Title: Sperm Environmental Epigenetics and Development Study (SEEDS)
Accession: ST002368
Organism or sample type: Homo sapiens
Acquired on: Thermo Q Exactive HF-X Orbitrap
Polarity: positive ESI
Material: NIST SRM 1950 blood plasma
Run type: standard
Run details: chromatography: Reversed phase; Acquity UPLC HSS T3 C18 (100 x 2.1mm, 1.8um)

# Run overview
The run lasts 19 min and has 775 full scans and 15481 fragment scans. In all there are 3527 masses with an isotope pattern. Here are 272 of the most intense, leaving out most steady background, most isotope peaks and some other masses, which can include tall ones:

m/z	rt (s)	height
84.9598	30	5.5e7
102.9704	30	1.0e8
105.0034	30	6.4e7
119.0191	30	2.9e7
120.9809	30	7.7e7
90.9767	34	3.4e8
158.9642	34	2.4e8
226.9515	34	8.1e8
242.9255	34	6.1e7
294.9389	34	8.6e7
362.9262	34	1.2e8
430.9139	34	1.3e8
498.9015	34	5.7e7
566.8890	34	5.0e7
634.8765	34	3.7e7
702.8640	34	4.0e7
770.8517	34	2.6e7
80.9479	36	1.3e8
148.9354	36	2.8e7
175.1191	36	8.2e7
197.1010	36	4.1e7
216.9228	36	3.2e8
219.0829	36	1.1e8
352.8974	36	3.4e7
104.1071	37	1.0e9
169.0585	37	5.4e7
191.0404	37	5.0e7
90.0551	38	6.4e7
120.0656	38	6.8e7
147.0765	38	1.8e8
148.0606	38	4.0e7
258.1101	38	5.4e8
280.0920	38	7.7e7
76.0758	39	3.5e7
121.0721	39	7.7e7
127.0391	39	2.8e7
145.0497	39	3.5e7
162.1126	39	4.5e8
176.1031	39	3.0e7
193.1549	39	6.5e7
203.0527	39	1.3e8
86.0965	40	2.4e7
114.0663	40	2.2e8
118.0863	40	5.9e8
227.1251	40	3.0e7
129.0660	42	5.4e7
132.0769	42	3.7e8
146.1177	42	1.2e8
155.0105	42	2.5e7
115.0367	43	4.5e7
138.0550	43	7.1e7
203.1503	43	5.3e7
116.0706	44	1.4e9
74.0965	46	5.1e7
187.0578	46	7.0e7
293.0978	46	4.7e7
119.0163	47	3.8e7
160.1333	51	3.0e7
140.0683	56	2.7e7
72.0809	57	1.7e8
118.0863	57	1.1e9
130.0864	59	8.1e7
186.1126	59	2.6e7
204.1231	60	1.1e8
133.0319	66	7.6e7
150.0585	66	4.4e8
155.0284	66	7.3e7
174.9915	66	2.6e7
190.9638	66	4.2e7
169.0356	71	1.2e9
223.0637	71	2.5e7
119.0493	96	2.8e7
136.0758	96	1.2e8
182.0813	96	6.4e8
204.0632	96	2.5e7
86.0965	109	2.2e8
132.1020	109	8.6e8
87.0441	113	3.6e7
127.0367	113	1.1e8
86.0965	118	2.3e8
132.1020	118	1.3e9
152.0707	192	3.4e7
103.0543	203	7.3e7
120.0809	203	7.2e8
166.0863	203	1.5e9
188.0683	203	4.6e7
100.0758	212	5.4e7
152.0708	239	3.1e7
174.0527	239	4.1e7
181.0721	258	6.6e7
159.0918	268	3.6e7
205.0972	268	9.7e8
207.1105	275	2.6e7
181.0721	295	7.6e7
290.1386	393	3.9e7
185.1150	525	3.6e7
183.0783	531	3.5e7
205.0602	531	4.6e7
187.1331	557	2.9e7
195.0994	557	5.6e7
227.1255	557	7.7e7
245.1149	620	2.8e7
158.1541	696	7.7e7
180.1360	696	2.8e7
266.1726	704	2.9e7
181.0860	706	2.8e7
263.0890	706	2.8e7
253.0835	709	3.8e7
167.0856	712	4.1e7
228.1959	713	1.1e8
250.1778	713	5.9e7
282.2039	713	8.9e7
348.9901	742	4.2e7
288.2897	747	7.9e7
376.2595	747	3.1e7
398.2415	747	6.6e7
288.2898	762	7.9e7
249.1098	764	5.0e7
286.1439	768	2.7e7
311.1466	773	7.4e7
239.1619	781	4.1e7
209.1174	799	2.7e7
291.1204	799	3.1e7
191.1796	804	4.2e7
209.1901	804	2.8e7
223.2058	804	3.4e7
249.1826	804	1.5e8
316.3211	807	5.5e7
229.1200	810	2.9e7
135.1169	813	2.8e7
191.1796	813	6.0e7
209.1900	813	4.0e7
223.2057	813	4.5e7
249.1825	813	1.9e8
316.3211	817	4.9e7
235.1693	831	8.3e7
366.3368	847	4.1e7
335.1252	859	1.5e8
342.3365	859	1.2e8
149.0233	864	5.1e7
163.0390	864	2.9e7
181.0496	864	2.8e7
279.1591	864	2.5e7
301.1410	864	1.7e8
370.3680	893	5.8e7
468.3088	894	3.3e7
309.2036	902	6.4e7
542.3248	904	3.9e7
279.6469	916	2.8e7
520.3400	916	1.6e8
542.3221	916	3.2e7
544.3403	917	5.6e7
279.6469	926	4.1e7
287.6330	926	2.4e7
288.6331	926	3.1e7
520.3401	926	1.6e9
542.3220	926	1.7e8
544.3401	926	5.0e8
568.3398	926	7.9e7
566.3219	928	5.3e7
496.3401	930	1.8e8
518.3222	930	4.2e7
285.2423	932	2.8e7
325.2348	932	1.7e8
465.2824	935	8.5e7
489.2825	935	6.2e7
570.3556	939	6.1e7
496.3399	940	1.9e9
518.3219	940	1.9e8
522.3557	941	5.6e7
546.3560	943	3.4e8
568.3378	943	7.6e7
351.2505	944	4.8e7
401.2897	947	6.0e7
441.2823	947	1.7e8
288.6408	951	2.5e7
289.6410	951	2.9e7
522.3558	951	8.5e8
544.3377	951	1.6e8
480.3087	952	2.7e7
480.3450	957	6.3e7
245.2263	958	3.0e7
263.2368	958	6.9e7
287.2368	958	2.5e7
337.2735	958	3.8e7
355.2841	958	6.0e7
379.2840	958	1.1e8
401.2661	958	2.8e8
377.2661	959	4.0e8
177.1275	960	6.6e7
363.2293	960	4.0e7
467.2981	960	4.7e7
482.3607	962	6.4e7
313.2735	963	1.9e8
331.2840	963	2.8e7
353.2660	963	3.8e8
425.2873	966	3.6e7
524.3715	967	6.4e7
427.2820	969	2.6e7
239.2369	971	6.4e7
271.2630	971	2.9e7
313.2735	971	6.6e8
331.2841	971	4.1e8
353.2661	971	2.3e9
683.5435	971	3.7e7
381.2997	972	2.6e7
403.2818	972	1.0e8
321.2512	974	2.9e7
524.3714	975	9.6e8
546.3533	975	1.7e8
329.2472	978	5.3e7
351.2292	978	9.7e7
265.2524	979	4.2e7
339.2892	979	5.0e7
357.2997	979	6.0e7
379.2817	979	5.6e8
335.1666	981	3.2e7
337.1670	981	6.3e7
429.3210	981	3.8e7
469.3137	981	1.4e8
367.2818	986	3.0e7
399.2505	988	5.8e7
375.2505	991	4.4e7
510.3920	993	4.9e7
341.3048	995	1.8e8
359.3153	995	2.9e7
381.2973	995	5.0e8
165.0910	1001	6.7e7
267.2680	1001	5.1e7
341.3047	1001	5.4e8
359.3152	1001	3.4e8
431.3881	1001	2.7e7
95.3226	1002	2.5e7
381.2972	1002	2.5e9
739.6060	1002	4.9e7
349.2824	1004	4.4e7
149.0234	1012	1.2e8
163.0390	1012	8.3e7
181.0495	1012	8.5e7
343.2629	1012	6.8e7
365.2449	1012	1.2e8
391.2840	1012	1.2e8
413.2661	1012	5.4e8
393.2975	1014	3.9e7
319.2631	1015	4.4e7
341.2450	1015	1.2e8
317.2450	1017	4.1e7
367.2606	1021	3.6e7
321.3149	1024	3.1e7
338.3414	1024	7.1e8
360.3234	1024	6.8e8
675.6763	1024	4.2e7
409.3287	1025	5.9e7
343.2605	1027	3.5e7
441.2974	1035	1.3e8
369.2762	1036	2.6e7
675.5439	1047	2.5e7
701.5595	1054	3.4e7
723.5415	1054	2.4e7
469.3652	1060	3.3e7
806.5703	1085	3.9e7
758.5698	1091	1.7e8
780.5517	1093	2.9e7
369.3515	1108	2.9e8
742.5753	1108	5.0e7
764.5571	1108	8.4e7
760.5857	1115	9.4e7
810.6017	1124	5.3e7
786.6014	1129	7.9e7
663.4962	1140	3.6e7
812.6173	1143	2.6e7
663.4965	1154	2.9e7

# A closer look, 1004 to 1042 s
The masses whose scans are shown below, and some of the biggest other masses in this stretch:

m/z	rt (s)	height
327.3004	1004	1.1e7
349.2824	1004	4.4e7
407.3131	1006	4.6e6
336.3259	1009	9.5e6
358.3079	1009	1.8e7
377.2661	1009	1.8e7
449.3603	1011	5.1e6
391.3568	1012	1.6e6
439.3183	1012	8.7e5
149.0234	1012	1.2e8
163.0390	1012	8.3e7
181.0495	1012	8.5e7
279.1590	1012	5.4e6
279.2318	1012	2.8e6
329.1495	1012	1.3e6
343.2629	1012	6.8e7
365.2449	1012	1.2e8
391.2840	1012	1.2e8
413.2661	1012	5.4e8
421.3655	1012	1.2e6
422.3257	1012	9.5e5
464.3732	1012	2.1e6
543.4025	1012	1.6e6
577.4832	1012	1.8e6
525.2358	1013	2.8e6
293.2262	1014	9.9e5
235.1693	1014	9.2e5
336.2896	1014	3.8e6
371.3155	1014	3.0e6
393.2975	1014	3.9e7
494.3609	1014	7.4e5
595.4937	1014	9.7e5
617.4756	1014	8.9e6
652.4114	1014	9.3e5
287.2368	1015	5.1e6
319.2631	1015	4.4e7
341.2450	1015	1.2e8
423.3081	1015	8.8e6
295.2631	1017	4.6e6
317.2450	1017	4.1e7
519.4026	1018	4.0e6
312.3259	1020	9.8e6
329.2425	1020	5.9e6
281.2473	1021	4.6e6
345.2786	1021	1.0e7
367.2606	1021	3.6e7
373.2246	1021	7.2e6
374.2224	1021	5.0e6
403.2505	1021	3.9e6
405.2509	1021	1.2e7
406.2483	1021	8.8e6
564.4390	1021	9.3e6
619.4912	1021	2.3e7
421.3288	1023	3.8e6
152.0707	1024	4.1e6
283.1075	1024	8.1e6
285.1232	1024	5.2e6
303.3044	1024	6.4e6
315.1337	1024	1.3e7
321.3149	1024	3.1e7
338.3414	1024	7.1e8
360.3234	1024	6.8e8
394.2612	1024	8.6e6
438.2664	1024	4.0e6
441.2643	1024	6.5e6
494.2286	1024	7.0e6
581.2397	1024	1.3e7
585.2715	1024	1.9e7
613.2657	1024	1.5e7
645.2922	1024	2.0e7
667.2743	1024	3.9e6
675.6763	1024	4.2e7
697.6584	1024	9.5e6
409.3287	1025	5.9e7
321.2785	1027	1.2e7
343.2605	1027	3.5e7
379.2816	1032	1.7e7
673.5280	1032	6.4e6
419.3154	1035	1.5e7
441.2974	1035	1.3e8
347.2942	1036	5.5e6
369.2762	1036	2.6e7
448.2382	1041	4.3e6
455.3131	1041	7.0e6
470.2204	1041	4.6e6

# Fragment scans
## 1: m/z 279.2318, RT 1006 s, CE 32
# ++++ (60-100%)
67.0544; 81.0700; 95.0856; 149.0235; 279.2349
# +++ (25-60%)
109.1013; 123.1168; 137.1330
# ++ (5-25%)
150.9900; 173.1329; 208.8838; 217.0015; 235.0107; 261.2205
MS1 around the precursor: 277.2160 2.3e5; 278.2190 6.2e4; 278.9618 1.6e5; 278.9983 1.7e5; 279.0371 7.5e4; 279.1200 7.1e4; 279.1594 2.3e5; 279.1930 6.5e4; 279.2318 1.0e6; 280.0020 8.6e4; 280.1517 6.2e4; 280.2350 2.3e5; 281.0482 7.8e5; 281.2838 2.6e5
Losses from the precursor: H2O to 261.2205. Small ions: 137.1330 C10H17+, 123.1168 C9H15+, 109.1013 C8H13+, 95.0856 C7H11+, 81.0700 C6H9+, 67.0544 C5H7+. No confident formula. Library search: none.

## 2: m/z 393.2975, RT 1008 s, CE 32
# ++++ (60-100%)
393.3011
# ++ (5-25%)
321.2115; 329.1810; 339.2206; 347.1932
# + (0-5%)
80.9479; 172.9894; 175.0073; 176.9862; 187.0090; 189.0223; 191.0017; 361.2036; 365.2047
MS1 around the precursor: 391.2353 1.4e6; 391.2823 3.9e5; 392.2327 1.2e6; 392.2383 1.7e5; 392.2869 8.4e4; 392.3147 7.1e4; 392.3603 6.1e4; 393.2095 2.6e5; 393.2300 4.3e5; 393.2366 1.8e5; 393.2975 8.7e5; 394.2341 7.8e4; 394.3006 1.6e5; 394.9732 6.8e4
No confident formula. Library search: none.

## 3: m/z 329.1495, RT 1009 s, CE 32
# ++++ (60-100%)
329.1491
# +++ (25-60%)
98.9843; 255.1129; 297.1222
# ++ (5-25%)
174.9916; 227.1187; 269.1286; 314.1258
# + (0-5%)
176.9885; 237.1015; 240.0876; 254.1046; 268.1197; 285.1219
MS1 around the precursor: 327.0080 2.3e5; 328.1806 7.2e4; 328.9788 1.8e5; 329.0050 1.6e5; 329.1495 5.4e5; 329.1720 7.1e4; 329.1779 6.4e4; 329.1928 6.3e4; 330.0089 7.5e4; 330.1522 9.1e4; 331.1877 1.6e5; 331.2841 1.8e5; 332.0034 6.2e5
Likely metal adduct ion. The spectrum may be mixed.

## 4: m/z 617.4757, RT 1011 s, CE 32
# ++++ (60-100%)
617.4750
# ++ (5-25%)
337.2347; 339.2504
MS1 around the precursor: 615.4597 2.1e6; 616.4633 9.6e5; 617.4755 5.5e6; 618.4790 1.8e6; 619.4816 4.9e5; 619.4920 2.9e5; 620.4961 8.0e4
Ion formula probably C36H66NaO6+.
Annotated peaks:
  337.2347: C18H34NaO4+
  339.2504: C18H36NaO4+
  617.4750: C36H66NaO6+ (precursor)

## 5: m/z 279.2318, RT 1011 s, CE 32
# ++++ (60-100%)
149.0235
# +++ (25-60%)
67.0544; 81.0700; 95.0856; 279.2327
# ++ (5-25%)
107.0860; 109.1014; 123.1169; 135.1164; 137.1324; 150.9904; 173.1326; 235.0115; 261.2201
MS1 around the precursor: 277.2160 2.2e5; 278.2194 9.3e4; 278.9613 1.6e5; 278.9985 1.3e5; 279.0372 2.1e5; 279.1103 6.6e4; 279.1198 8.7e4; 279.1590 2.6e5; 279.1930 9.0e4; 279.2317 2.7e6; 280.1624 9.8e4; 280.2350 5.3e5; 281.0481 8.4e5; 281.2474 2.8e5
The ion is C18H31O2+. Class: Fatty Acyls.
Annotated peaks:
  67.0544: C5H7+
  81.0700: C6H9+
  95.0856: C7H11+
  107.0860: C8H11+
  109.1014: C8H13+
  123.1169: C9H15+
  135.1164: C10H15+
  137.1324: C10H17+
  279.2327: C18H31O2+ (precursor)

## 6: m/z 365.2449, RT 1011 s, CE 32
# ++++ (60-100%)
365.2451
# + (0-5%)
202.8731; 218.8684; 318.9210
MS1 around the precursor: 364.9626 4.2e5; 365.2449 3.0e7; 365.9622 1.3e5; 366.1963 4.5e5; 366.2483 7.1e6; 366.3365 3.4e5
Ion formula probably C23H34NaO2+. This ion alone may not settle the call.

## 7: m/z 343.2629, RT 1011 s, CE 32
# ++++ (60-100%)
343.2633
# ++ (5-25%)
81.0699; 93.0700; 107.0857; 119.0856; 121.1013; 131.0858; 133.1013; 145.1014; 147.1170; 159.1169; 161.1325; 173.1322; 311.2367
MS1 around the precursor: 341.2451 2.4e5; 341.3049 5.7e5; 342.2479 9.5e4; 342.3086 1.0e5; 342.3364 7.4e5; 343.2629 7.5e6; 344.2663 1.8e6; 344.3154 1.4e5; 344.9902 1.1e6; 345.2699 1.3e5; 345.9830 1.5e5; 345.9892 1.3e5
A weak lead: FA 22:6 methyl ester, C23H34O2, [M+H]+.
Annotated peaks:
  81.0699: C6H9+
  93.0700: C7H9+
  107.0857: C8H11+
  119.0856: C9H11+
  121.1013: C9H13+
  131.0858: C10H11+
  133.1013: C10H13+
  145.1014: C11H13+
  147.1170: C11H15+
  159.1169: C12H15+
  161.1325: C12H17+
  173.1322: C13H17+
  311.2367: C22H31O+
  343.2633: C23H35O2+ (precursor)

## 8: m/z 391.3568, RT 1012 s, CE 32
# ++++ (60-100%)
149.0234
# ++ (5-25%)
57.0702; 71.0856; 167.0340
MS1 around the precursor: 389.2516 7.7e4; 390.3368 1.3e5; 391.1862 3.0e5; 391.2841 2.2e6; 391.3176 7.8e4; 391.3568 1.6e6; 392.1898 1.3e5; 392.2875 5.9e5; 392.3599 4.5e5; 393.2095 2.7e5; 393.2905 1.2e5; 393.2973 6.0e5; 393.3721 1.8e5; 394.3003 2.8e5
The ion is C26H47O2+. This scan alone may not settle the call. Much of the strong signal is not assigned to this ion. The spectrum may be mixed.

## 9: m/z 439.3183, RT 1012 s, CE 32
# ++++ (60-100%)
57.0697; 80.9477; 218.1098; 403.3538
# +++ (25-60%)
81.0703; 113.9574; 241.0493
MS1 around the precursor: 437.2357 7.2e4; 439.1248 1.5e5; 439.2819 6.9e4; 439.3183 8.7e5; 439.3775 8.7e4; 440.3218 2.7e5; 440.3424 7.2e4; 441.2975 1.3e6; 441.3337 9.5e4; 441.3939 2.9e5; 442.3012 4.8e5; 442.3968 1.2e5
The ion is C27H44NaO3+. This ion alone may not settle the call.

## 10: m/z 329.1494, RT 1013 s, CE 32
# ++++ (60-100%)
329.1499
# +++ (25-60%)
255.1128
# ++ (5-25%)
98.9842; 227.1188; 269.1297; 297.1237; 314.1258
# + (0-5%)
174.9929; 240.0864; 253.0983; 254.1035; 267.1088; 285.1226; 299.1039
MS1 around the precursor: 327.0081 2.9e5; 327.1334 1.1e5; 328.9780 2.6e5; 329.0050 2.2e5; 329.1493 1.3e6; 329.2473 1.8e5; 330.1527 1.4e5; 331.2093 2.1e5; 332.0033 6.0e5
Likely metal adduct ion.

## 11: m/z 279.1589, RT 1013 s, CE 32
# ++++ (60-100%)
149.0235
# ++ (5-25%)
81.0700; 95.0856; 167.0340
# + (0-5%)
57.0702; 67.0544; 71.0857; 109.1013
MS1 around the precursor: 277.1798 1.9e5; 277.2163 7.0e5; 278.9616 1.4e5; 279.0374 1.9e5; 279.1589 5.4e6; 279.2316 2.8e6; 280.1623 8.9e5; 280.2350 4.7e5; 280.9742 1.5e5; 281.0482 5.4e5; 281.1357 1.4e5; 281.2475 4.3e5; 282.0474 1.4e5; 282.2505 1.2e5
Likely formula C16H22O4 ([M+H]+, ion C16H23O4+). Class: Benzene and substituted derivatives.
Annotated peaks:
  67.0544: C5H7+
  71.0857: C5H11+
  81.0700: C6H9+
  95.0856: C7H11+
  149.0235: C8H5O3+
  167.0340: C8H7O4+

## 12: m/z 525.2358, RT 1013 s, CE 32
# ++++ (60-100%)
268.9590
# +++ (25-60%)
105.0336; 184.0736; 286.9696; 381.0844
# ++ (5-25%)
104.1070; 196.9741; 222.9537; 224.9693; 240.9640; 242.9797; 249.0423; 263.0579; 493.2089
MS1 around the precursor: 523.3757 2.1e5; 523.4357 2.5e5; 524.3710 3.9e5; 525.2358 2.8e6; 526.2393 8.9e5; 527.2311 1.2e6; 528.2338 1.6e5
Small ions: 104.1070 C5H14NO+. Commonly read as 104.1070 (choline), though other structures fit. Tentative formulas, best first: C22H38N4NaO7S+ 0.15. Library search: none.

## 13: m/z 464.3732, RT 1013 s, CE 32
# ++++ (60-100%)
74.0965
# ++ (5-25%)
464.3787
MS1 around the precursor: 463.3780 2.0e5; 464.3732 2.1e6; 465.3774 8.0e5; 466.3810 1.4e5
Ion formula probably C28H50NO4+. This scan alone may not settle the call.
Annotated peaks:
  74.0965: C4H12N+
  464.3787: C28H50NO4+ (precursor)

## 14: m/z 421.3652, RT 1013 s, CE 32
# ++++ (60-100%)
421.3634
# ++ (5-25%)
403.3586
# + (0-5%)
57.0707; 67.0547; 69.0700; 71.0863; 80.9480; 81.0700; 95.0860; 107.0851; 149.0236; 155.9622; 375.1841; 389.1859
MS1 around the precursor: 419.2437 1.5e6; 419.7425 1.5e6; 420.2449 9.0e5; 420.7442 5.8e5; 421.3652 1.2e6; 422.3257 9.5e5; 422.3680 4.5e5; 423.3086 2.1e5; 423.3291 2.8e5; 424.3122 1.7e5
Small ions: 107.0851 C8H11+, 95.0860 C7H11+, 81.0700 C6H9+, 69.0700 C5H9+, 67.0547 C5H7+. No confident formula. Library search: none.

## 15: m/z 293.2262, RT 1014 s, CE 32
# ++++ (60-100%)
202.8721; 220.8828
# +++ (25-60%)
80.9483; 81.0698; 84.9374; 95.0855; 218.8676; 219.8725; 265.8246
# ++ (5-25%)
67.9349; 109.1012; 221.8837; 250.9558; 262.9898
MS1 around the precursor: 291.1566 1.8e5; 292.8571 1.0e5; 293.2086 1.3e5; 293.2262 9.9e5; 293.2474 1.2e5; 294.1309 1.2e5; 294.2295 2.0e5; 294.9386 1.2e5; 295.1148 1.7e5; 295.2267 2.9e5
Small ions: 109.1012 C8H13+, 95.0855 C7H11+, 81.0698 C6H9+. No confident formula. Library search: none.

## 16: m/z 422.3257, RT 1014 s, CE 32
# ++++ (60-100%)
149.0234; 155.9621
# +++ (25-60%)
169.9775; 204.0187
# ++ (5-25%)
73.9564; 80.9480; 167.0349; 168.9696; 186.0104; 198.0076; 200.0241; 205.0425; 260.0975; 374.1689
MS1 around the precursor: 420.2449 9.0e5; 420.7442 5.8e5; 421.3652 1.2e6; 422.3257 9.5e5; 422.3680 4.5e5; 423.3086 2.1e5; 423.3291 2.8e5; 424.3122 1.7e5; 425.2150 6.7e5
The ion is C25H44NO4+. This scan alone may not settle the call.

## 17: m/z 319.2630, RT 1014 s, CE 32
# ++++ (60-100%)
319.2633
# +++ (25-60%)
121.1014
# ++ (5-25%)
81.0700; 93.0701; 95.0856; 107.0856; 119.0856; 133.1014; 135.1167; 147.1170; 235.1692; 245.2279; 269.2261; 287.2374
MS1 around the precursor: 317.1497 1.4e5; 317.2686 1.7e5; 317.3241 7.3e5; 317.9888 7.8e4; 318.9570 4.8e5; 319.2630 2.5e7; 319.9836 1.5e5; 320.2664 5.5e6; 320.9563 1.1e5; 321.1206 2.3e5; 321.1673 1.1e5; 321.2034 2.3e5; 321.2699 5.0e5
C21H34O2, seen as [M+H]+: FA 20:4 methyl ester. Double-bond position and branching are not determined. (fatty acid ester).
Annotated peaks:
  93.0701: C7H9+
  95.0856: C7H11+
  107.0856: C8H11+
  119.0856: C9H11+
  121.1014: C9H13+
  133.1014: C10H13+
  135.1167: C10H15+
  147.1170: C11H15+
  235.1692: C15H23O2+
  269.2261: C20H29+
  287.2374: C20H31O+
  319.2633: C21H35O2+ (precursor)

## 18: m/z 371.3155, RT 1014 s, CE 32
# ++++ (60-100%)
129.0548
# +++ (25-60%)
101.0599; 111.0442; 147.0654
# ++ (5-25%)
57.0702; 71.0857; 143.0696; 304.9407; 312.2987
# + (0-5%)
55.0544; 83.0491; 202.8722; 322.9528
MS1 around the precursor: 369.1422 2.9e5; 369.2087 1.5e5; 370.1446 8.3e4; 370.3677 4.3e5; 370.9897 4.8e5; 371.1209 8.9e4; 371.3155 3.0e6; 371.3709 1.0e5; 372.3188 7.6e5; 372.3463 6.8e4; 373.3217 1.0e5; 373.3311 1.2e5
[M+H]+ of Di(2-ethylhexyl) adipate (C22H42O4); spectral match. CCCCC(CC)COC(=O)CCCCC(=O)OCC(CC)CCCC. Compound class: Lipids and lipid-like molecules > Fatty Acyls.
Annotated peaks:
  55.0544: C4H7+
  57.0702: C4H9+ (piece *CCCC)
  71.0857: C5H11+
  83.0491: C5H7O+
  101.0599: C5H9O2+
  111.0442: C6H7O2+
  129.0548: C6H9O3+
  147.0654: C6H11O4+

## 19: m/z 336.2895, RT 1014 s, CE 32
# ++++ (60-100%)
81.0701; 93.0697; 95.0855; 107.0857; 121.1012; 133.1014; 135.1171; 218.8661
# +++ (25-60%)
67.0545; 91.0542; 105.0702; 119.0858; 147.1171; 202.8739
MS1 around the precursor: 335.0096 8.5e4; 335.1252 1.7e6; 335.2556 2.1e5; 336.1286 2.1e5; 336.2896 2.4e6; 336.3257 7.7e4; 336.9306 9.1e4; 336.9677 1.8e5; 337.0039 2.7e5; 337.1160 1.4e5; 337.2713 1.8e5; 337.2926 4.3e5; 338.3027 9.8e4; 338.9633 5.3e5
Elutes with scan 17, and together they fit one molecule, C21H34O2, as [M+H]+ there and [M+NH4]+ here. A weak lead: FA 20:4 methyl ester, C21H34O2, [M+NH4]+.
Annotated peaks:
  67.0545: C5H7+
  81.0701: C6H9+
  91.0542: C7H7+
  93.0697: C7H9+
  95.0855: C7H11+
  105.0702: C8H9+
  107.0857: C8H11+
  119.0858: C9H11+
  121.1012: C9H13+
  133.1014: C10H13+
  135.1171: C10H15+
  147.1171: C11H15+

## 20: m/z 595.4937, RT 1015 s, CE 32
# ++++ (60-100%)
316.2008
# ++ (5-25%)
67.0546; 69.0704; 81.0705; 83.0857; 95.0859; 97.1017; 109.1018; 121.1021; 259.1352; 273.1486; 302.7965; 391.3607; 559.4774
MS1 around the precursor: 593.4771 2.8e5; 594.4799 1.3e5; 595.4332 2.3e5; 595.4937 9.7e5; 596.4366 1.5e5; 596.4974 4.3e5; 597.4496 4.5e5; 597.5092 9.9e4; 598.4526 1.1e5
Ion formula probably C36H67O6+. This ion alone may not settle the call.

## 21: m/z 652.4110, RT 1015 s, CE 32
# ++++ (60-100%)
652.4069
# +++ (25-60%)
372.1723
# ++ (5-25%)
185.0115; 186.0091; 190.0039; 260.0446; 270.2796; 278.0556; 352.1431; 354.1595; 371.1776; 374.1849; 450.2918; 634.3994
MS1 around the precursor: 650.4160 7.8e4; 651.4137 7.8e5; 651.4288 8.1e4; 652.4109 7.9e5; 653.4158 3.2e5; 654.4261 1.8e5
Losses from the precursor: H2O to 634.3994. No confident formula. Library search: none.

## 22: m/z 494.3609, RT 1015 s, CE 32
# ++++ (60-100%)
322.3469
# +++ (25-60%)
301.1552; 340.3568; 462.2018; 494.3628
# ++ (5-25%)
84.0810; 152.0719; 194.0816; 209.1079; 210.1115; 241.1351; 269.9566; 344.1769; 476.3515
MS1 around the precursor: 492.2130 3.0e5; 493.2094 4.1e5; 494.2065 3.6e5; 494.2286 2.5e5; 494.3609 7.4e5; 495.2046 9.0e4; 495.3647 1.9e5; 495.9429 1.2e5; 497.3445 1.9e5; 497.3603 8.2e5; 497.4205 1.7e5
Probably LPE O-20:1, C25H52NO6P, as [M+H]+.
Annotated peaks:
  84.0810: C5H10N+
  194.0816: C10H12NO3+
  322.3469: C22H44N+
  340.3568: C22H46NO+
  476.3515: C25H51NO5P+
  494.3628: C25H53NO6P+ (precursor)

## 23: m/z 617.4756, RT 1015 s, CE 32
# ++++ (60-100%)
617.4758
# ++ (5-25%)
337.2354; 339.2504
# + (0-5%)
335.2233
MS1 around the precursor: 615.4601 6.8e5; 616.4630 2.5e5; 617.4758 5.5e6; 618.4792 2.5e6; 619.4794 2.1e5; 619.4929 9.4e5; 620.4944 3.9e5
Comes out with scan 20, and the two masses fit one molecule, C36H66O6, as [M+H]+ there and [M+Na]+ here. That would make the ion C36H66NaO6+.
Annotated peaks:
  337.2354: C18H34NaO4+
  339.2504: C18H36NaO4+
  617.4758: C36H66NaO6+ (precursor)

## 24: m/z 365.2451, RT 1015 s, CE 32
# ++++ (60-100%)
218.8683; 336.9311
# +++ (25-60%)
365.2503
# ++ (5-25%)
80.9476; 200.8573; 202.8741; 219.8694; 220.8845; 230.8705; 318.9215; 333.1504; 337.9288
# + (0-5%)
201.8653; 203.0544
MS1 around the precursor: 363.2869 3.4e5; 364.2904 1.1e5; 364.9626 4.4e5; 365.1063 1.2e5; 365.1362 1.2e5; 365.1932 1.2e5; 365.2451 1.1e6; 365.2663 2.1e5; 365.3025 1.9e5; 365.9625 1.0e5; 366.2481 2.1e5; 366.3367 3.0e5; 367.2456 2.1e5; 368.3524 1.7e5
Elutes with scan 7, and the two masses fit one molecule, C23H34O2, as [M+H]+ there and [M+Na]+ here. That would make the ion C23H34NaO2+.

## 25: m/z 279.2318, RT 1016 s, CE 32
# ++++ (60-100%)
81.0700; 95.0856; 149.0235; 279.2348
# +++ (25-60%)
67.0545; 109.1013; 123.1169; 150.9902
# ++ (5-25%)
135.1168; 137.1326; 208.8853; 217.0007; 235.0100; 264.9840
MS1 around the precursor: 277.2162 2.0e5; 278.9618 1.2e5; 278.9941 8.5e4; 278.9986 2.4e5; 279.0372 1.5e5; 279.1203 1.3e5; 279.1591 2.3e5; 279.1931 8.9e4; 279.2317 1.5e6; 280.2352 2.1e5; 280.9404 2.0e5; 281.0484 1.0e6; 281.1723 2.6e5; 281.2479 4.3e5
Small ions: 137.1326 C10H17+, 135.1168 C10H15+, 123.1169 C9H15+, 109.1013 C8H13+, 95.0856 C7H11+, 81.0700 C6H9+, 67.0545 C5H7+. No confident formula. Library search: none.

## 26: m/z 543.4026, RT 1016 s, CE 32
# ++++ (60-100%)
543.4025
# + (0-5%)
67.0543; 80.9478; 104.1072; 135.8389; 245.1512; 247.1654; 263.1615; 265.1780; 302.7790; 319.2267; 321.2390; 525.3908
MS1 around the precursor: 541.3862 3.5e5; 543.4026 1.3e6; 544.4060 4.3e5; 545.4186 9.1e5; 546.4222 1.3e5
Small ions: 104.1072 C5H14NO+, 67.0543 C5H7+. Commonly read as 104.1072 (choline), though other structures fit. No confident formula. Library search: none.

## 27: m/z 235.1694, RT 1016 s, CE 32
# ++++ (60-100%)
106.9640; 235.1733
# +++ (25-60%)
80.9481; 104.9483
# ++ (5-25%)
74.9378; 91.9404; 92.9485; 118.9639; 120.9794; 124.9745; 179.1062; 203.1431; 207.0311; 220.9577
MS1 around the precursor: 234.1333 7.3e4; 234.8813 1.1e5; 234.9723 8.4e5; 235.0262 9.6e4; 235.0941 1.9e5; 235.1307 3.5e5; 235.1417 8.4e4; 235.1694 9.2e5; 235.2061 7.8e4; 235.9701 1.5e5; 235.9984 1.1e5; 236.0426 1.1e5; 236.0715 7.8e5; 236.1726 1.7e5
Elutes with scan 17, whose fragments include this mass, so it may be a piece formed before the scan. Without that clue: No confident formula. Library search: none. The spectrum may be mixed.

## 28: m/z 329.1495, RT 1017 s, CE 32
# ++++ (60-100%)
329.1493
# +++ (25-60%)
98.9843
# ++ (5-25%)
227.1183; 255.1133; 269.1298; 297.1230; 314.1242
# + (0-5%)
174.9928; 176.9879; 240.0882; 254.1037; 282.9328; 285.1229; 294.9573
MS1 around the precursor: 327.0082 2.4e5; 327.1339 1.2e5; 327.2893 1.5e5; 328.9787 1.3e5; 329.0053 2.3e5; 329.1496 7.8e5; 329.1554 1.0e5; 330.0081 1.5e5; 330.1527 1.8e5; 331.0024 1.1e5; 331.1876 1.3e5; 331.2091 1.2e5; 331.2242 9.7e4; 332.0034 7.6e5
Likely metal adduct ion.

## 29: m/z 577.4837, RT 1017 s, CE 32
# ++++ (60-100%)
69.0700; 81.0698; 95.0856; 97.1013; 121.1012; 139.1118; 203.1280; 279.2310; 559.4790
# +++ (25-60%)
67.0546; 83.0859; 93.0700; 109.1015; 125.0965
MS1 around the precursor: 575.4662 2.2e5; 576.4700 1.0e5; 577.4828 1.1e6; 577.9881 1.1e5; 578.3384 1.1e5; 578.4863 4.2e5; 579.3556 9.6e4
Comes out with scan 20, and together they fit one molecule, C36H66O6, as [M+H]+ there and [M+H-H2O]+ here. A weak lead: FA 36:3;O4, C36H66O6, [M+H-H2O]+.
Annotated peaks:
  67.0546: C5H7+
  69.0700: C5H9+
  81.0698: C6H9+
  83.0859: C6H11+
  93.0700: C7H9+
  95.0856: C7H11+
  97.1013: C7H13+
  109.1015: C8H13+
  121.1012: C9H13+
  125.0965: C8H13O+
  139.1118: C9H15O+
  203.1280: C10H19O4+

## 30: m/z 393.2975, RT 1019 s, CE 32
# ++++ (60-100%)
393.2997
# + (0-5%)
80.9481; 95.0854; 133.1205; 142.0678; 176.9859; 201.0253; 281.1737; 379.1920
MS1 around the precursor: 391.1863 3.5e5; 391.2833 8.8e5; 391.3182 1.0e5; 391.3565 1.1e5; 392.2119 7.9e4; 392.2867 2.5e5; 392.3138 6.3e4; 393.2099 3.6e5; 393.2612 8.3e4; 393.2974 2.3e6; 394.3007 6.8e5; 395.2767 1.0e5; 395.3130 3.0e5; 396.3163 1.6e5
Elutes with scan 18, and the two masses fit one molecule, C22H42O4, as [M+H]+ there and [M+Na]+ here. The ion is then C22H42NaO4+.

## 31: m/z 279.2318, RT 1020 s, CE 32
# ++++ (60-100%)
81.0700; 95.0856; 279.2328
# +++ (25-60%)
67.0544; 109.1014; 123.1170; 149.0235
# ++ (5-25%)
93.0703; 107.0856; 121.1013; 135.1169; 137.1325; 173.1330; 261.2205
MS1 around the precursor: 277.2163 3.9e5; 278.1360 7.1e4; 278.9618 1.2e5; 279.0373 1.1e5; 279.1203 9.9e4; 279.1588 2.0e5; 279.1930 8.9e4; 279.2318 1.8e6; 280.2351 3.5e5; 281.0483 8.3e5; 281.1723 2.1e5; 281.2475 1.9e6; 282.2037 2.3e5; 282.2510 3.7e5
The ion is C18H31O2+. Class: Fatty Acyls.
Annotated peaks:
  67.0544: C5H7+
  81.0700: C6H9+
  93.0703: C7H9+
  95.0856: C7H11+
  107.0856: C8H11+
  109.1014: C8H13+
  121.1013: C9H13+
  123.1170: C9H15+
  135.1169: C10H15+
  137.1325: C10H17+
  279.2328: C18H31O2+ (precursor)

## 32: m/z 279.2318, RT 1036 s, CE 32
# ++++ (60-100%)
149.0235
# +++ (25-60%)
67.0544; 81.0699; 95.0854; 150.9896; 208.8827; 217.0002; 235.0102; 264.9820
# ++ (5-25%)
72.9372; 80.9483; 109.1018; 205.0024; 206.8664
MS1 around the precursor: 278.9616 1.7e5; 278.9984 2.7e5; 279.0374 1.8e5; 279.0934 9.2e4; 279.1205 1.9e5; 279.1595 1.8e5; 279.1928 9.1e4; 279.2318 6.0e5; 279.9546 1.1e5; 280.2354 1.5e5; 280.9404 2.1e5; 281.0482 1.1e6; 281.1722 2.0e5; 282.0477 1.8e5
The ion is C18H31O2+. Much of the strong signal is not assigned to this ion. The spectrum may be mixed.

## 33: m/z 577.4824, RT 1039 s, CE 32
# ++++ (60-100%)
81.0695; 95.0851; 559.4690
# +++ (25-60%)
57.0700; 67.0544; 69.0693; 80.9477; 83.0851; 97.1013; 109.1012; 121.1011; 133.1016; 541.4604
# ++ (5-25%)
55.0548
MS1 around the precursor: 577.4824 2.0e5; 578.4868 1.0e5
This mass peaks at the same time as that of scan 20, and the two masses fit one molecule, C36H66O6, as [M+H]+ there and [M+H-H2O]+ here. That would make the ion C36H65O5+.
Annotated peaks:
  55.0548: C4H7+
  57.0700: C4H9+
  67.0544: C5H7+
  69.0693: C5H9+
  81.0695: C6H9+
  83.0851: C6H11+
  95.0851: C7H11+
  97.1013: C7H13+
  109.1012: C8H13+
  121.1011: C9H13+
  133.1016: C10H13+
  541.4604: C36H61O3+

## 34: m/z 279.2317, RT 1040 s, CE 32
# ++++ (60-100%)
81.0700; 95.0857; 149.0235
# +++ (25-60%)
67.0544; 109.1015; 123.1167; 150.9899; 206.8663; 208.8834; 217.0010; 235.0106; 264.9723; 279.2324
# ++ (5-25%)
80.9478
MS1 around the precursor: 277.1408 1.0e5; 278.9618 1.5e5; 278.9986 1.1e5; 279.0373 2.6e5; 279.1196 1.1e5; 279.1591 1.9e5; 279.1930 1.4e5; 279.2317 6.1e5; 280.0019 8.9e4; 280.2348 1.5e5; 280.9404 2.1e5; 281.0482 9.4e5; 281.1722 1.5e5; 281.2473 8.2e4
The ion is C18H31O2+. Much of the strong signal is not assigned to this ion. The spectrum may be mixed.

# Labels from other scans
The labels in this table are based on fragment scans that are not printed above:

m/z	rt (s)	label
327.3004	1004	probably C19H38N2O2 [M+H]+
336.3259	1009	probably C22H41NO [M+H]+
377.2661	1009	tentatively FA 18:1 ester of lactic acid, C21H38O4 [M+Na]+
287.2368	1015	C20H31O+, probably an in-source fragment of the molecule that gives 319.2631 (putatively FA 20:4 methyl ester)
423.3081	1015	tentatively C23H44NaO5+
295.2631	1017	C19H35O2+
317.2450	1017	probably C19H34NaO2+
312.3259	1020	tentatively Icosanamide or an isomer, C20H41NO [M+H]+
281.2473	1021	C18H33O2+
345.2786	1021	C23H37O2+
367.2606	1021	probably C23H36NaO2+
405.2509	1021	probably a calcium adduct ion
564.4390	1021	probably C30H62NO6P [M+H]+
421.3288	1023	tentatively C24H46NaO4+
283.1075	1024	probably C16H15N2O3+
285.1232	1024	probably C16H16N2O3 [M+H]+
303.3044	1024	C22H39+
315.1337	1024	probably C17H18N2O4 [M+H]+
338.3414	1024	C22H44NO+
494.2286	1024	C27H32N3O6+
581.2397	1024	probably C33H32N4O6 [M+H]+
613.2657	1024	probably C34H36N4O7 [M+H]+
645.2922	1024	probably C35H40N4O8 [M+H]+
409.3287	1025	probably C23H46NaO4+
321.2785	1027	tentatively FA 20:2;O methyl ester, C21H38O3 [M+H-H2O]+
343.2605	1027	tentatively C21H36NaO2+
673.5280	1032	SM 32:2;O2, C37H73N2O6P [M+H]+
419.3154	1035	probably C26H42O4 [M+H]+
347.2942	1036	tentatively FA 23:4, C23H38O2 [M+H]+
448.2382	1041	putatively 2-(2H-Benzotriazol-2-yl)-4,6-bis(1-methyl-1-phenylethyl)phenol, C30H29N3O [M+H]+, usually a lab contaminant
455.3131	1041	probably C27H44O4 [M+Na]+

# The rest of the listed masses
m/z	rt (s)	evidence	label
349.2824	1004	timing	probably [M+Na]+ of the molecule that gives 327.3004 (C19H38N2O2)
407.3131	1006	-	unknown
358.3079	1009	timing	probably [M+Na]+ of the molecule that gives 336.3259 (C22H41NO)
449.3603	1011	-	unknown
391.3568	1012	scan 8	probably C26H47O2+ (the spectrum may be mixed)
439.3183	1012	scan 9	probably C27H44NaO3+
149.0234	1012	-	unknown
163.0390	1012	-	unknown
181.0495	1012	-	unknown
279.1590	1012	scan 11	probably C16H22O4 [M+H]+
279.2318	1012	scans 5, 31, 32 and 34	C18H31O2+
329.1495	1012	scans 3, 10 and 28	probably a metal adduct ion
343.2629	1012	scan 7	tentatively FA 22:6 methyl ester, C23H34O2 [M+H]+
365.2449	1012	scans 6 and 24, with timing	probably [M+Na]+ of the molecule that gives 343.2629 (tentatively FA 22:6 methyl ester)
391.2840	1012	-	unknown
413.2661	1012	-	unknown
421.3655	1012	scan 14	unknown
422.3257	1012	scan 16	probably C25H44NO4+
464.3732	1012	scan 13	tentatively C28H50NO4+
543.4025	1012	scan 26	unknown
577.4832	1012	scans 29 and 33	tentatively FA 36:3;O4, C36H66O6 [M+H-H2O]+
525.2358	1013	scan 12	unknown
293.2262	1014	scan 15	unknown
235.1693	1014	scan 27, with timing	probably an in-source fragment of the molecule that gives 319.2631 (putatively FA 20:4 methyl ester)
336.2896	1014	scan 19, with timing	probably [M+NH4]+ of the molecule that gives 319.2631 (putatively FA 20:4 methyl ester)
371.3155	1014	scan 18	putatively Di(2-ethylhexyl) adipate, C22H42O4 [M+H]+, usually a lab contaminant
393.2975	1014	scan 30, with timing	probably [M+Na]+ of the molecule that gives 371.3155 (putatively Di(2-ethylhexyl) adipate), usually a lab contaminant
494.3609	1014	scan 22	likely LPE O-20:1, C25H52NO6P [M+H]+
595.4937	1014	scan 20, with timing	probably [M+H]+ of the molecule that gives 577.4832 (tentatively FA 36:3;O4)
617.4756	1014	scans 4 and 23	tentatively C36H66NaO6+
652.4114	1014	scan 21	unknown
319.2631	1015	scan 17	putatively FA 20:4 methyl ester, C21H34O2 [M+H]+
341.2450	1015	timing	probably [M+Na]+ of the molecule that gives 319.2631 (putatively FA 20:4 methyl ester)
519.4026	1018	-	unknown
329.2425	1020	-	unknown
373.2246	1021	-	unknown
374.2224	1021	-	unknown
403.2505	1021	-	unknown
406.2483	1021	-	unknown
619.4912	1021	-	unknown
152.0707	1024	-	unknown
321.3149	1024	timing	probably [M+H-NH3]+ of the molecule that gives 338.3414 (C22H43NO)
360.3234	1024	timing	probably [M+Na]+ of the molecule that gives 338.3414 (C22H43NO)
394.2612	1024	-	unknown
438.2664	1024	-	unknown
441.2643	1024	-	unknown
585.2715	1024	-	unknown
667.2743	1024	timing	probably [M+Na]+ of the molecule that gives 645.2922 (C35H40N4O8)
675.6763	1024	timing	probably [2M+H]+ of the molecule that gives 338.3414 (C22H43NO)
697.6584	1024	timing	probably [2M+Na]+ of the molecule that gives 338.3414 (C22H43NO)
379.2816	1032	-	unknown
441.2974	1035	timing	probably [M+Na]+ of the molecule that gives 419.3154 (C26H42O4)
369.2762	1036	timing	probably [M+Na]+ of the molecule that gives 347.2942 (tentatively FA 23:4)
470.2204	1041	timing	probably [M+Na]+ of the molecule that gives 448.2382 (C30H29N3O), usually a lab contaminant

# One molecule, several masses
- At 1004 s, 2 masses probably come from one molecule, C19H38N2O2: 327.3004 [M+H]+ and 349.2824 [M+Na]+.
- At 1009 s, 2 masses probably come from one molecule, C22H41NO: 336.3259 [M+H]+ and 358.3079 [M+Na]+.
- At 1012 s, 2 masses probably come from one molecule, tentatively FA 22:6 methyl ester (C23H34O2): 343.2629 [M+H]+ and 365.2449 [M+Na]+.
- At 1012 s, 2 masses probably come from one molecule, tentatively FA 36:3;O4 (C36H66O6): 577.4832 [M+H-H2O]+ and 595.4937 [M+H]+.
- At 1014 s, 2 masses probably come from one molecule, putatively Di(2-ethylhexyl) adipate (C22H42O4), usually a lab contaminant: 371.3155 [M+H]+ and 393.2975 [M+Na]+.
- At 1015 s, 5 masses probably come from one molecule, putatively FA 20:4 methyl ester (C21H34O2): 319.2631 [M+H]+, 341.2450 [M+Na]+, 336.2896 [M+NH4]+, 235.1693 fragment and 287.2368 fragment.
- At 1024 s, 2 masses probably come from one molecule, C35H40N4O8: 645.2922 [M+H]+ and 667.2743 [M+Na]+.
- At 1024 s, 5 masses probably come from one molecule, C22H43NO: 338.3414 [M+H]+, 360.3234 [M+Na]+, 675.6763 [2M+H]+, 697.6584 [2M+Na]+ and 321.3149 [M+H-NH3]+.
- At 1035 s, 2 masses probably come from one molecule, C26H42O4: 419.3154 [M+H]+ and 441.2974 [M+Na]+.
- At 1036 s, 2 masses probably come from one molecule, tentatively FA 23:4 (C23H38O2): 347.2942 [M+H]+ and 369.2762 [M+Na]+.
- At 1041 s, 2 masses probably come from one molecule, putatively 2-(2H-Benzotriazol-2-yl)-4,6-bis(1-methyl-1-phenylethyl)phenol (C30H29N3O), usually a lab contaminant: 448.2382 [M+H]+ and 470.2204 [M+Na]+.